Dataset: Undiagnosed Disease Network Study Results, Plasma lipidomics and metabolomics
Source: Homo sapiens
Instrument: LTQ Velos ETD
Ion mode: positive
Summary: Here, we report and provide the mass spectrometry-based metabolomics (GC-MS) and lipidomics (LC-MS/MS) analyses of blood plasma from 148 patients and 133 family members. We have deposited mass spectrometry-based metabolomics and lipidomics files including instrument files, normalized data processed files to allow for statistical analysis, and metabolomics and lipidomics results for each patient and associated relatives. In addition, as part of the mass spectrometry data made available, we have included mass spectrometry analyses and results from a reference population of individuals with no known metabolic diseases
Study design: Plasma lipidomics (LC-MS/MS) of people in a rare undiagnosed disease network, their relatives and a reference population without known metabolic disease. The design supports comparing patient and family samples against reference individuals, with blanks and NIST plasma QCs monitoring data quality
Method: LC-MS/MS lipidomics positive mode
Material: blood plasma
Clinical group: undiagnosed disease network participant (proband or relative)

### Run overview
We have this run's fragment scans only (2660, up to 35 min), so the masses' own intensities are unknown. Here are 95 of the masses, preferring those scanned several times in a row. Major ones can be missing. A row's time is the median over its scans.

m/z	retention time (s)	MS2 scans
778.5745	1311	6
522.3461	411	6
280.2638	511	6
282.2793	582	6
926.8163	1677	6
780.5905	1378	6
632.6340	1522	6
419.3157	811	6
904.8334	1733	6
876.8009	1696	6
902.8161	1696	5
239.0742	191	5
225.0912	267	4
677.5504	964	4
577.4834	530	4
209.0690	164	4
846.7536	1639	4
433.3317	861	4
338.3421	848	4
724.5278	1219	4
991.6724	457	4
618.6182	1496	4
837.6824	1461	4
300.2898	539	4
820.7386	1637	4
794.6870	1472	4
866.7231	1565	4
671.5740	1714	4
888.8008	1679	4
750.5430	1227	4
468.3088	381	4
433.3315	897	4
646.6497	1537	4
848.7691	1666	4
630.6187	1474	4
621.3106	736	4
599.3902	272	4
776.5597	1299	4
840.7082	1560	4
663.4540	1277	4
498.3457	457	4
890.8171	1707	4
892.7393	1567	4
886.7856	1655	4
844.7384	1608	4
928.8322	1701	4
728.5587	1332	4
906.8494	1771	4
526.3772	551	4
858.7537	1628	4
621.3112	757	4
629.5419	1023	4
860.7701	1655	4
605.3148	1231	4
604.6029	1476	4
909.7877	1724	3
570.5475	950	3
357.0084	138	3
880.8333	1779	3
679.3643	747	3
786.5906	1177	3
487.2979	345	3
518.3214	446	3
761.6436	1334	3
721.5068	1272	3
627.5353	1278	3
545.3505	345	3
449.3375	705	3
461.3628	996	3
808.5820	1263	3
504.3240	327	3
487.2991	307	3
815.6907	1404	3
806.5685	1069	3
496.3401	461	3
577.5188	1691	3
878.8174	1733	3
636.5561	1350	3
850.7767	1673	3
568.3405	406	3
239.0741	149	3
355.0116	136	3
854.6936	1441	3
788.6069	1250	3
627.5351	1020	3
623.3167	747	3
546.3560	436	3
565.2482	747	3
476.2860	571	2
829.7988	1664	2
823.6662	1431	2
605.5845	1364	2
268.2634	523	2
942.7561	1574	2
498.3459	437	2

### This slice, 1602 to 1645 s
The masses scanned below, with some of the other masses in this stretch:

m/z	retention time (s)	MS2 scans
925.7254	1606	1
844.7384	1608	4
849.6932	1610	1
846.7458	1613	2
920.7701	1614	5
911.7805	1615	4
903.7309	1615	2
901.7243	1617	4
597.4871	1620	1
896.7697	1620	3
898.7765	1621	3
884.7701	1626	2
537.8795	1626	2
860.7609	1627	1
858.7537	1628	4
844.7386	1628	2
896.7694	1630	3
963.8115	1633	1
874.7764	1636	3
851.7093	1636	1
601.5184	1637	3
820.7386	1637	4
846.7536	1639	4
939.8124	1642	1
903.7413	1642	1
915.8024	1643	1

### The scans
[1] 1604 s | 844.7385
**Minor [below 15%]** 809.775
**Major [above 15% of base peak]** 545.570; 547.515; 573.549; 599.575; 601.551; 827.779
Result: Composition C53H98NO6+; not identified further. A better scan would help confirm this.

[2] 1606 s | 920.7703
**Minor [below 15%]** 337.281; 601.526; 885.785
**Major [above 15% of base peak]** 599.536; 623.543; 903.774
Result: Ion formula probably C59H102NO6+.

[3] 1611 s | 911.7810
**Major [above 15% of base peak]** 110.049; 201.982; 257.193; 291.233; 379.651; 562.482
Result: Ion formula probably C57H103N2O6+. This ion alone may not settle the call.
Peak assignments:
291.233 = C19H31O2+
562.482 = C35H64NO4+

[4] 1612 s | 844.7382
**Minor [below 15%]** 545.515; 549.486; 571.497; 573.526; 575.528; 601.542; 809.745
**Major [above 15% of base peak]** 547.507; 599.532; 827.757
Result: Composition C53H98NO6+; not identified further. A better scan would help confirm this.

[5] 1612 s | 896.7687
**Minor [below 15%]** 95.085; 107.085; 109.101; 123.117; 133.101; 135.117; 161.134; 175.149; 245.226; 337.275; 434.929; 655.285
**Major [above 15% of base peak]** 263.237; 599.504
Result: Lipid: TG 54:6 (C57H98O6, [M+NH4]+).
Peak assignments:
95.085 = C7H11+
107.085 = C8H11+
109.101 = C8H13+
123.117 = C9H15+
133.101 = C10H13+
135.117 = C10H15+
161.134 = C12H17+
175.149 = C13H19+
245.226 = C18H29+
263.237 = C18H31O+
337.275 = C21H37O3+
599.504 = C39H67O4+

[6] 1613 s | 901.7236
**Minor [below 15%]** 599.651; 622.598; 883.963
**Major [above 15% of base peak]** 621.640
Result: Comes out with scan 5, and the two masses fit one molecule, C57H98O6, as [M+NH4]+ there and [M+Na]+ here. The ion is then C57H98NaO6+.

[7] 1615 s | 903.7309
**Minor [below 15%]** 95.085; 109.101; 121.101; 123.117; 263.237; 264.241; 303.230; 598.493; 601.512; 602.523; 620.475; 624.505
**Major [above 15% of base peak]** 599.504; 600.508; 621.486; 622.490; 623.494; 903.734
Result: Fragments with one fitting formula: 109.101 C8H13+, 95.085 C7H11+. No formula scored well. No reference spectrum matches.

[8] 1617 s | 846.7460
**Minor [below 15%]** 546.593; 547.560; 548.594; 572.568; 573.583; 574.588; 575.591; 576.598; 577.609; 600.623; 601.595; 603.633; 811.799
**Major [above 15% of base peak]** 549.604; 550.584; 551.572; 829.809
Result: Ion formula probably C53H98NO6+. The selected precursor is its M+2 isotope peak.

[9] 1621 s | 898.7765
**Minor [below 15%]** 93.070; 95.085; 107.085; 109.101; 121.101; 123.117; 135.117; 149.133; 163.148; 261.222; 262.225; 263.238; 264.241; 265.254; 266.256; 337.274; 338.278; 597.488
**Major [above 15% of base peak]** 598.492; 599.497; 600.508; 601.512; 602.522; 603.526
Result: Composition C57H102NO6+; not identified further. The selected precursor is its M+2 isotope peak.

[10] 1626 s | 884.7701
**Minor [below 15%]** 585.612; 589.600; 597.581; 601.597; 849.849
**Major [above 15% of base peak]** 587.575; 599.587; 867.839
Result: Ion formula probably C56H102NO6+. Some main peaks are unassigned, so the spectrum may be mixed.

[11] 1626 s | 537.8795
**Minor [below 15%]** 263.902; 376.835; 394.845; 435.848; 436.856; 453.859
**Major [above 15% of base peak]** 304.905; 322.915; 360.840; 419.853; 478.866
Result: Reads as inorganic or metal-containing ion.

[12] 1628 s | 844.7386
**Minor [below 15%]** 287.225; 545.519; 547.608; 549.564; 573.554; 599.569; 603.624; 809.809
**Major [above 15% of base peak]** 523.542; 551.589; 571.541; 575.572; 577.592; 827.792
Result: Ion formula probably C53H98NO6+.

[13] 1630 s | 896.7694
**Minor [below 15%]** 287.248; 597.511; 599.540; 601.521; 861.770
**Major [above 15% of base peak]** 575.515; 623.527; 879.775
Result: Composition C57H102NO6+; not identified further.

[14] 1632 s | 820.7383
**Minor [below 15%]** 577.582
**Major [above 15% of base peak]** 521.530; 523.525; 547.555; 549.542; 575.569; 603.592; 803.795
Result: Ion formula probably C51H98NO6+.

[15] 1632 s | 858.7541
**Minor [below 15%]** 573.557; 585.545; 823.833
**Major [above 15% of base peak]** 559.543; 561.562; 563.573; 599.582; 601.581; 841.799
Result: Ion formula probably C54H100NO6+. A better scan would help confirm this.

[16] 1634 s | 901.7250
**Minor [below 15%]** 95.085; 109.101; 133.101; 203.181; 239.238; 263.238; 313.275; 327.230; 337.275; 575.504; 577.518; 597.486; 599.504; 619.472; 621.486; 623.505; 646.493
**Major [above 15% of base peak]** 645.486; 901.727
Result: This mass peaks at the same time as that of scan 5, and together they fit one molecule, C57H98O6, as [M+NH4]+ there and [M+Na]+ here. The ion is then C57H98NaO6+.
Peak assignments:
95.085 = C7H11+
109.101 = C8H13+
133.101 = C10H13+
239.238 = C16H31O+
263.238 = C18H31O+
313.275 = C19H37O3+
327.230 = C20H32NaO2+
337.275 = C21H37O3+
575.504 = C37H67O4+
599.504 = C39H67O4+
623.505 = C41H67O4+
645.486 = C41H66NaO4+
901.727 = C57H98NaO6+ precursor

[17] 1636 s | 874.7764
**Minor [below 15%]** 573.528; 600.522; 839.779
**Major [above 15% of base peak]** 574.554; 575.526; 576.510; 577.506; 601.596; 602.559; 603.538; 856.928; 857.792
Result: Ion formula probably C55H102NO6+. The selected precursor is its M+2 isotope peak.

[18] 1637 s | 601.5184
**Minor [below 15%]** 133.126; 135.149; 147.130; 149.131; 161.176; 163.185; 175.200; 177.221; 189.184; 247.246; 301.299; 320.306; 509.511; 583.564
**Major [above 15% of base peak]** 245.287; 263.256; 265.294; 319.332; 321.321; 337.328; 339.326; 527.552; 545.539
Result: Ion formula probably C39H69O4+. A better scan would help confirm this.

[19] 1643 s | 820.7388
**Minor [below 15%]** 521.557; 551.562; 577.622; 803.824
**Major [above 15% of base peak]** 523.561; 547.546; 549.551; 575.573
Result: Composition C51H98NO6+; not identified further. A better scan would help confirm this.

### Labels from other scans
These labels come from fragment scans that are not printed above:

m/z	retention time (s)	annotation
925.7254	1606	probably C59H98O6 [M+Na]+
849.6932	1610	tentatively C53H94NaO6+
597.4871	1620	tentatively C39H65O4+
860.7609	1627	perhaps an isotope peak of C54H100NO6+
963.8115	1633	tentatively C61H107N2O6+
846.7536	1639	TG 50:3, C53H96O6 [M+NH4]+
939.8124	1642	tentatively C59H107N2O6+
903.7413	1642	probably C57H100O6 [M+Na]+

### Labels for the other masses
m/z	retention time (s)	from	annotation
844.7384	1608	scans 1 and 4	probably C53H98NO6+
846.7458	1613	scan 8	perhaps an isotope peak of C53H98NO6+
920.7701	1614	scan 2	tentatively C59H102NO6+
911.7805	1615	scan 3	tentatively C57H103N2O6+
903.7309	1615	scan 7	unassigned
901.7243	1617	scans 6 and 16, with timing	probably [M+Na]+ of the molecule that gives 896.7697 (TG 54:6)
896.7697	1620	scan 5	TG 54:6, C57H98O6 [M+NH4]+
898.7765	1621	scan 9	perhaps an isotope peak of C57H102NO6+
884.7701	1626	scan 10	tentatively C56H102NO6+ (the spectrum may be mixed)
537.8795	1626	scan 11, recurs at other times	probably an inorganic or metal-containing ion (perhaps background, or a peak's tail)
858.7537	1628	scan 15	tentatively C54H100NO6+
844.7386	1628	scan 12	tentatively C53H98NO6+
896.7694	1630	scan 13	probably C57H102NO6+
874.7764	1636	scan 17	perhaps an isotope peak of C55H102NO6+
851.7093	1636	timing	probably [M+Na]+ of the molecule that gives 846.7536 (TG 50:3)
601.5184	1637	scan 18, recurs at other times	tentatively C39H69O4+ (perhaps background, or a peak's tail)
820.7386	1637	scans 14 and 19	tentatively C51H98NO6+
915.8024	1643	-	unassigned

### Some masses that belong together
- At 1620 s, 2 masses probably come from one molecule, TG 54:6 (C57H98O6): 896.7697 [M+NH4]+ and 901.7243 [M+Na]+.
- At 1639 s, 2 masses probably come from one molecule, TG 50:3 (C53H96O6): 846.7536 [M+NH4]+ and 851.7093 [M+Na]+.